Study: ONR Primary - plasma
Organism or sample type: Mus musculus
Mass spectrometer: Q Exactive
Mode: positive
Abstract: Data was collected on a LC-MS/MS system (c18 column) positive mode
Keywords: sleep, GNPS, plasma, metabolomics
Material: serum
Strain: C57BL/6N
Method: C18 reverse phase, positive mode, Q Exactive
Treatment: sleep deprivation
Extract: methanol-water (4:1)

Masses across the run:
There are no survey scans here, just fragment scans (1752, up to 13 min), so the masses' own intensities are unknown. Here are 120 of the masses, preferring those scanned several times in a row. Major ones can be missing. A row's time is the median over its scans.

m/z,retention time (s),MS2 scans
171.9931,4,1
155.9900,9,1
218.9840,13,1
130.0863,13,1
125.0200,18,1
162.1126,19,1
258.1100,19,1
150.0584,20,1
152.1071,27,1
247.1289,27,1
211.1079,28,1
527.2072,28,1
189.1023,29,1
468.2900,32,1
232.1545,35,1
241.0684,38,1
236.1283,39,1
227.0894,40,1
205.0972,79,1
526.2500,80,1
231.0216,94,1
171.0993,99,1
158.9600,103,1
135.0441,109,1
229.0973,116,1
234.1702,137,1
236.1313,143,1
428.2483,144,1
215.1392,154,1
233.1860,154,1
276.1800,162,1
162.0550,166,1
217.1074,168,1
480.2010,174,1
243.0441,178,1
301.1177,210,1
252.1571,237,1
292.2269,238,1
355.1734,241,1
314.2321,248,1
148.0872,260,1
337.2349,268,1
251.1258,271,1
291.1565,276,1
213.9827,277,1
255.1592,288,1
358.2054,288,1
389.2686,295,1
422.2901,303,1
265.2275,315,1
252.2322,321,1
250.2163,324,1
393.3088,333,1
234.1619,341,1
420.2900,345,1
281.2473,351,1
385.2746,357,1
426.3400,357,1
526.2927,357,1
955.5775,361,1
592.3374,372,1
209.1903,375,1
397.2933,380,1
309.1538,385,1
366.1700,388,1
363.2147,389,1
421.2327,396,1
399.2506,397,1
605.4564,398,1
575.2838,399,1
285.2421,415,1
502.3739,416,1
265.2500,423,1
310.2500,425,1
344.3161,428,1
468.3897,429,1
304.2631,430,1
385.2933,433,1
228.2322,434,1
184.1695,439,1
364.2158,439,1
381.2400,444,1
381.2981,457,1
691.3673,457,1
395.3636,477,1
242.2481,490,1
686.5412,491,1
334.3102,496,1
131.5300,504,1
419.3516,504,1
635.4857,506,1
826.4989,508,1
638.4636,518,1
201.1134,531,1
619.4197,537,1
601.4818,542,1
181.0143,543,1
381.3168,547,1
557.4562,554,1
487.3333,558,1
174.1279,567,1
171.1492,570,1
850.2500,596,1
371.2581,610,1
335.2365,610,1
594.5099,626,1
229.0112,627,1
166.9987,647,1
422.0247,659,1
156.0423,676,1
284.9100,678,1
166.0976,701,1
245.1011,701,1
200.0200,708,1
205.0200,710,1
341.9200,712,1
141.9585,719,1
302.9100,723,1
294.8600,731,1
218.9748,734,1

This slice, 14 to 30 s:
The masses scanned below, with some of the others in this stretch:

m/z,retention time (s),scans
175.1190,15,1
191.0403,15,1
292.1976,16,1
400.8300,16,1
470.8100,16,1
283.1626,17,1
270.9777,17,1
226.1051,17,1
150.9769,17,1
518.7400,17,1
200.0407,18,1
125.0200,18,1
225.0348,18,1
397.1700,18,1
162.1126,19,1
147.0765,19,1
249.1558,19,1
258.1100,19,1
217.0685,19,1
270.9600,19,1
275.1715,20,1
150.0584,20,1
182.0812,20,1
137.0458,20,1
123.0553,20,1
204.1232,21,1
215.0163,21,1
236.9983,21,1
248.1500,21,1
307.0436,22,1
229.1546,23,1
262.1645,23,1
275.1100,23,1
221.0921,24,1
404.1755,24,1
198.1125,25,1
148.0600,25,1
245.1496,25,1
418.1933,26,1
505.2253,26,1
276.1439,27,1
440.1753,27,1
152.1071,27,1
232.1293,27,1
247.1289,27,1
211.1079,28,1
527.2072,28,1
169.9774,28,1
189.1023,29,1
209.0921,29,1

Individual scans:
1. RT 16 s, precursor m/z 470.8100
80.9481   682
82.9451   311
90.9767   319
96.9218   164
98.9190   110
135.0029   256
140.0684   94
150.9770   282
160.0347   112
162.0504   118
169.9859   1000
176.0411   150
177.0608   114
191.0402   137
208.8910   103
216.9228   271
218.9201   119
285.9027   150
Likely inorganic or metal-containing ion. Estimated probability 0.80.

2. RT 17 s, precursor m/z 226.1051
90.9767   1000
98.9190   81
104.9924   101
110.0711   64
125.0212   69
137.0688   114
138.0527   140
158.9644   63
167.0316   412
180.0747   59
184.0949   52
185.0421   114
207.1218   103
Tentative composition C9H17NNaO4+. Some main peaks are unassigned, so the spectrum may be mixed.

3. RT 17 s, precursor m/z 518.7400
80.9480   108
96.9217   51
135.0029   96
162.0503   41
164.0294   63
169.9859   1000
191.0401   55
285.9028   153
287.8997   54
Likely inorganic or metal-containing ion. Estimated probability 0.80.

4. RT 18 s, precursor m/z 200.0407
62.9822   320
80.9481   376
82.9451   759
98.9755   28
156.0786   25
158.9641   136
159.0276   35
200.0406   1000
Likely inorganic or metal-containing ion. Estimated probability 0.80.

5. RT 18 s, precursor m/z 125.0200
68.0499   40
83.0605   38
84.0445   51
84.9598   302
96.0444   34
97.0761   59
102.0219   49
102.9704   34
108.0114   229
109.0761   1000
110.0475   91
Unknown.

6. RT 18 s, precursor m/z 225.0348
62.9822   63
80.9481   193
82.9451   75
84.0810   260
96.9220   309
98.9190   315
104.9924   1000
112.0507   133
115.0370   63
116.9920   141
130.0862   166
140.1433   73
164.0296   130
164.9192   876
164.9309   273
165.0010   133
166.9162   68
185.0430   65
Likely inorganic or metal-containing ion. A better scan would help confirm this. Estimated probability 0.78.

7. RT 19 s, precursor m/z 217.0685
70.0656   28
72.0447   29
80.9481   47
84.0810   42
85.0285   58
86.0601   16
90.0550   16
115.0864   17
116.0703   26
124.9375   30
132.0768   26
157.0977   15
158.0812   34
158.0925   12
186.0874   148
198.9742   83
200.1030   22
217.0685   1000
Likely inorganic or metal-containing ion. A better scan would help confirm this. Estimated probability 0.78.

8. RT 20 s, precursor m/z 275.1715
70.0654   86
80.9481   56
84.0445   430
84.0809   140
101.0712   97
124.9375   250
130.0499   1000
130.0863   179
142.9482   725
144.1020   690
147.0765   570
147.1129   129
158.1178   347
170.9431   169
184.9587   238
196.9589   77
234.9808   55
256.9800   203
By mass alone: 158.1178 C8H16NO2+, 147.1129 C6H15N2O2+, 147.0765 C5H11N2O3+, 144.1020 C7H14NO2+, 130.0863 C6H12NO2+, 130.0499 C5H8NO3+, 101.0712 C4H9N2O+, 84.0809 C5H10N+, 84.0445 C4H6NO+, 70.0654 C4H8N+. Possible markers: 84.0445 (glutamate or glutamine fragment).

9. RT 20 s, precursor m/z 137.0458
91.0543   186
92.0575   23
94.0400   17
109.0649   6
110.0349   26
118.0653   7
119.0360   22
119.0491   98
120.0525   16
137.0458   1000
The ion is C5H5N4O+.

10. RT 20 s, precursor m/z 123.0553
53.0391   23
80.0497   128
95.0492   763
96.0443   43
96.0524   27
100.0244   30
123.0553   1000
The ion is C6H7N2O+.

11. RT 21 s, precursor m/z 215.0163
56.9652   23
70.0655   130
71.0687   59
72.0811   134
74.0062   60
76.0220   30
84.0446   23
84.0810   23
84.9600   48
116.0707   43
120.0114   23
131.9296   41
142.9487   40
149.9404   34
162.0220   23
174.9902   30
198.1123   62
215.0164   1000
Unassigned.

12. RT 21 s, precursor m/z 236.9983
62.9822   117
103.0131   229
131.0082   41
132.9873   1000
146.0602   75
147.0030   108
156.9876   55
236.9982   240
Likely inorganic or metal-containing ion. Estimated probability 0.80.

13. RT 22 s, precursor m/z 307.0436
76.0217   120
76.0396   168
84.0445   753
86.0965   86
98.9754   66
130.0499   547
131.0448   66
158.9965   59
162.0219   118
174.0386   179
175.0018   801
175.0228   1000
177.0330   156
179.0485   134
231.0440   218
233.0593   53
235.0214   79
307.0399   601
Neutral losses: C5H8O4 to 175.0018. By mass alone: 130.0499 C5H8NO3+, 86.0965 C5H12N+, 84.0445 C4H6NO+, 76.0396 C2H6NO2+. Possible markers: 84.0445 (glutamate or glutamine fragment). Candidate ion formulas, none certain: C8H12N4O7P+ 0.39.

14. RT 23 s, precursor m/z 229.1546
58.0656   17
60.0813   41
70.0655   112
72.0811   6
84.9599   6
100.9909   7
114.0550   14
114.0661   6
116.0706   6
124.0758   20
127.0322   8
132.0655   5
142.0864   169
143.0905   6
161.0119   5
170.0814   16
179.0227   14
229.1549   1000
Tentatively Tmap, CC(C(=O)N1CCCC1C(=O)[O-])[N+](C)(C)C (C11H21N2O3, [M]+). Estimated probability 0.70.
Ranked candidates for C11H20N2O3 [M]+: Tmap, CC(C(=O)N1CCCC1C(=O)[O-])[N+](C)(C)C (0.70); something else (0.30)
Peak formulas, by exact mass: 58.0656: C3H8N+; 60.0813: C3H10N+; 70.0655: C4H8N+; 114.0550: C5H8NO2+; 124.0758: C7H10NO+; 142.0864: C7H12NO2+ (C4H9NO lost); 170.0814: C8H12NO3+ (C3H9N lost); 229.1549: C11H21N2O3+ precursor

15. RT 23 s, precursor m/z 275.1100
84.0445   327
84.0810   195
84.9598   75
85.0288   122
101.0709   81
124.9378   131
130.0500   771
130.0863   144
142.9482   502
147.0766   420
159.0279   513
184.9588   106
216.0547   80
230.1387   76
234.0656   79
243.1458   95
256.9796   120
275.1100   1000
By mass alone: 147.0766 C5H11N2O3+, 130.0863 C6H12NO2+, 130.0500 C5H8NO3+, 101.0709 C4H9N2O+, 85.0288 C4H5O2+, 84.0810 C5H10N+, 84.0445 C4H6NO+. Possible markers: 84.0810 (lysine or pipecolate immonium), 84.0445 (glutamate or glutamine fragment).

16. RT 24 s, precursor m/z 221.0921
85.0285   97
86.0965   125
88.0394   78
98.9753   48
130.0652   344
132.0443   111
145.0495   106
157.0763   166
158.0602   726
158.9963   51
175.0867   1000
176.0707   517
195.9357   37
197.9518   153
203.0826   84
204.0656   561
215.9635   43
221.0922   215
Tentatively Oxindolylalanine, NC(CC1C(=O)Nc2ccccc21)C(=O)O (C11H12N2O3, [M+H]+). Estimated probability 0.55.
Ranked candidates for C11H12N2O3 [M+H]+: Oxindolylalanine, NC(CC1C(=O)Nc2ccccc21)C(=O)O (0.55); something else (0.45)
Peak formulas, by exact mass: 85.0285: C4H5O2+; 88.0394: C3H6NO2+; 130.0652: C9H8N+ (C2H5NO3 lost); 132.0443: C8H6NO+ (C3H7NO2 lost); 157.0763: C10H9N2+ (CH2O2 + H2O lost); 158.0602: C10H8NO+ (CH5NO2 lost); 175.0867: C10H11N2O+ (CH2O2 lost); 176.0707: C10H10NO2+ (CH3NO lost); 203.0826: C11H11N2O2+ (H2O lost); 204.0656: C11H10NO3+ (NH3 lost); 221.0922: C11H13N2O3+ precursor

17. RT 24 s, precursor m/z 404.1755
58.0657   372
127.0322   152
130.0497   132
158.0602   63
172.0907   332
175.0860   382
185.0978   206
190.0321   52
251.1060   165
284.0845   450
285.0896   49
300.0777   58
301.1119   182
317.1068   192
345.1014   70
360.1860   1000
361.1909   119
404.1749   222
Neutral losses: CO2 to 360.1860. By mass alone: 130.0497 C5H8NO3+, 58.0657 C3H8N+.

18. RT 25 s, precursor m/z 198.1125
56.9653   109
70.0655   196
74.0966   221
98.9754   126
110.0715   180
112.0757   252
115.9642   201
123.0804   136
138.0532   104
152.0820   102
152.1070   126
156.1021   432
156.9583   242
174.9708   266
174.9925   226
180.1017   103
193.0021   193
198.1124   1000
Tentative composition C10H16NO3+.

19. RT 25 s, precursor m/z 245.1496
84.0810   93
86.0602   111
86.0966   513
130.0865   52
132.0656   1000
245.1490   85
Likely CC(C)CC(N)C(=O)N1CC(O)CC1C(=O)O or a close isomer (C11H20N2O4, [M+H]+). Estimated probability 0.70. Class: Carboxylic acids and derivatives.
Peak formulas, by exact mass: 84.0810: C5H10N+; 86.0602: C4H8NO+; 86.0966: C5H12N+; 130.0865: C6H12NO2+; 132.0656: C5H10NO3+; 245.1490: C11H21N2O4+ precursor

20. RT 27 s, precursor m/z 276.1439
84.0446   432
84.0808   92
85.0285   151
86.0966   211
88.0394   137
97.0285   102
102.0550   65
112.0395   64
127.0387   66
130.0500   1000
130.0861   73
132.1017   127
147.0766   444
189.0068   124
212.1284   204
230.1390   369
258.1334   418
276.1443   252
Tentative composition C12H22NO6+. A better scan would help confirm this. Estimated probability 0.74.
Peak formulas, by exact mass: 84.0446: C4H6NO+; 84.0808: C5H10N+; 85.0285: C4H5O2+; 86.0966: C5H12N+; 88.0394: C3H6NO2+; 97.0285: C5H5O2+; 102.0550: C4H8NO2+; 112.0395: C5H6NO2+; 127.0387: C6H7O3+; 130.0500: C5H8NO3+; 130.0861: C6H12NO2+; 132.1017: C6H14NO2+; 212.1284: C11H18NO3+ (CH2O2 + H2O lost); 230.1390: C11H20NO4+ (CH2O2 lost); 258.1334: C12H20NO5+ (H2O lost); 276.1443: C12H22NO6+ precursor

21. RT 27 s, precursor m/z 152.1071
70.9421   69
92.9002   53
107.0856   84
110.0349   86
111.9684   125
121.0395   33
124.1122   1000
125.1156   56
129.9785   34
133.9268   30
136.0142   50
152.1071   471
Likely formula C9H13NO ([M+H]+, ion C9H14NO+). Estimated probability 0.82.
Peak formulas, by exact mass: 107.0856: C8H11+ (CH3NO lost); 124.1122: C8H14N+ (CO lost); 152.1071: C9H14NO+ precursor

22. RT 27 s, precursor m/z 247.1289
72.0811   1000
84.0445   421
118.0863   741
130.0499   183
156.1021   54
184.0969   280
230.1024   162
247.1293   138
[M+H]+ of C10H18N2O5, probably gamma-glutamylvaline, CC(C)C(NC(=O)CCC(N)C(=O)O)C(=O)O. Estimated probability 0.71.
Ranked candidates for C10H18N2O5 [M+H]+: gamma-glutamylvaline, CC(C)C(NC(=O)CCC(N)C(=O)O)C(=O)O (0.71); 2-amino-5-[[(1S)-1-carboxybutyl]amino]-5-oxopentanoic acid, CCCC(NC(=O)CCC(N)C(=O)O)C(=O)O (0.04); something else (0.25)
Peak formulas, by exact mass: 72.0811: C4H10N+ valine immonium; 84.0445: C4H6NO+; 118.0863: C5H12NO2+ (*NC(C(=O)O)C(C)C); 130.0499: C5H8NO3+ (*C(=O)CCC(N)C(=O)O); 156.1021: C8H14NO2+ (C2H5NO3 lost); 184.0969: C9H14NO3+ (CH5NO2 lost); 230.1024: C10H16NO5+ (NH3 lost); 247.1293: C10H19N2O5+ precursor

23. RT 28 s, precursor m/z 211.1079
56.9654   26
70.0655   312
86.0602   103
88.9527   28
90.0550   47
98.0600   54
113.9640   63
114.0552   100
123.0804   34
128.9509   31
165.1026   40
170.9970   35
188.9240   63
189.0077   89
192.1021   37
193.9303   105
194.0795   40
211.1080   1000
Tentative composition C10H15N2O3+. Estimated probability 0.65.
Ranked candidates for C10H14N2O3 [M+H]+: Cyclic-Pro-hyp, O=C1C2CC(O)CN2C(=O)C2CCCN12 (0.39); something else (0.61)
Peak formulas, by exact mass: 70.0655: C4H8N+; 86.0602: C4H8NO+; 90.0550: C3H8NO2+; 98.0600: C5H8NO+; 114.0552: C5H8NO2+ (C5H7NO lost); 123.0804: C8H11O+ (C2H4N2O2 lost); 165.1026: C9H13N2O+ (CH2O2 lost); 211.1080: C10H15N2O3+ precursor

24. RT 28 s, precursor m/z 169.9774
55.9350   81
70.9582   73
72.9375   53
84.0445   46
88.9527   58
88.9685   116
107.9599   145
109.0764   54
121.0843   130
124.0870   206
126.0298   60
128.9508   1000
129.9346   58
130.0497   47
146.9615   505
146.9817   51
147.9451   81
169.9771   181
Likely inorganic or metal-containing ion. Estimated probability 0.80.

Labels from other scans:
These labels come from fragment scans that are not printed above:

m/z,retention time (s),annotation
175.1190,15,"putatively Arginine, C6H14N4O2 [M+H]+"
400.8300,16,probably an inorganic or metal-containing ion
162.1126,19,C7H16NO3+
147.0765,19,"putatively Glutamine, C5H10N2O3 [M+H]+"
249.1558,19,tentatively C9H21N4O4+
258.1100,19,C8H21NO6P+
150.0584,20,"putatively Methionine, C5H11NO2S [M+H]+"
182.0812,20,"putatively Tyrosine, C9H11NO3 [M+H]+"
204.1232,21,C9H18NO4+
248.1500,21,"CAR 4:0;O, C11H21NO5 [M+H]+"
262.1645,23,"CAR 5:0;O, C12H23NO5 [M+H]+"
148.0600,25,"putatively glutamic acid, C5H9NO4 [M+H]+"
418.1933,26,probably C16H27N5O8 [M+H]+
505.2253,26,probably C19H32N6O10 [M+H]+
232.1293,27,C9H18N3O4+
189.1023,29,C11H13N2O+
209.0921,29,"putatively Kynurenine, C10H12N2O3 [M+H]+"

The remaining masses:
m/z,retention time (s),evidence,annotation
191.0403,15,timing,probably [M+2Na-H]+ of the molecule that gives 147.0765 (putatively Glutamine)
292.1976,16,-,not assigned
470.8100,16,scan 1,probably an inorganic or metal-containing ion
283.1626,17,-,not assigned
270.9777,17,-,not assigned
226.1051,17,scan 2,tentatively C9H17NNaO4+ (the spectrum may be mixed)
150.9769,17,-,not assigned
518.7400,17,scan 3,probably an inorganic or metal-containing ion
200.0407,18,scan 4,probably an inorganic or metal-containing ion
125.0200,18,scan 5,not assigned
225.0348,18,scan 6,probably an inorganic or metal-containing ion
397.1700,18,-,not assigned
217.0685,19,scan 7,probably an inorganic or metal-containing ion
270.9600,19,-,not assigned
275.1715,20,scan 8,not assigned
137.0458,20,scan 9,probably C5H5N4O+
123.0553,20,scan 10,probably C6H7N2O+
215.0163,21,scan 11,not assigned
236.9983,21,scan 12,probably an inorganic or metal-containing ion
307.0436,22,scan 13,not assigned
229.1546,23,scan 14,"tentatively Tmap, C11H21N2O3 [M]+"
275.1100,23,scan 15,not assigned
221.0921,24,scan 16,"tentatively Oxindolylalanine, C11H12N2O3 [M+H]+"
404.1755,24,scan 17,not assigned
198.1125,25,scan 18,tentatively C10H16NO3+
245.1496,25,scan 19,"likely CC(C)CC(N)C(=O)N1CC(O)CC1C(=O)O or an isomer, C11H20N2O4 [M+H]+"
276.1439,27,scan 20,tentatively C12H22NO6+
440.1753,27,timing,probably [M+Na]+ of the molecule that gives 418.1933 (C16H27N5O8)
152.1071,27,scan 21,probably C9H13NO [M+H]+
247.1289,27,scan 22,"likely gamma-glutamylvaline, C10H18N2O5 [M+H]+"
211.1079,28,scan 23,tentatively C10H15N2O3+
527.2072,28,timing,probably [M+Na]+ of the molecule that gives 505.2253 (C19H32N6O10)
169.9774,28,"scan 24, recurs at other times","probably an inorganic or metal-containing ion (perhaps background, or a peak's tail)"

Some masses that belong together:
- At 19 s, 2 masses probably come from one molecule, putatively Glutamine (C5H10N2O3): 147.0765 [M+H]+ and 191.0403 [M+2Na-H]+.
- At 26 s, 2 masses probably come from one molecule, C16H27N5O8: 418.1933 [M+H]+ and 440.1753 [M+Na]+.
- At 26 s, 2 masses probably come from one molecule, C19H32N6O10: 505.2253 [M+H]+ and 527.2072 [M+Na]+.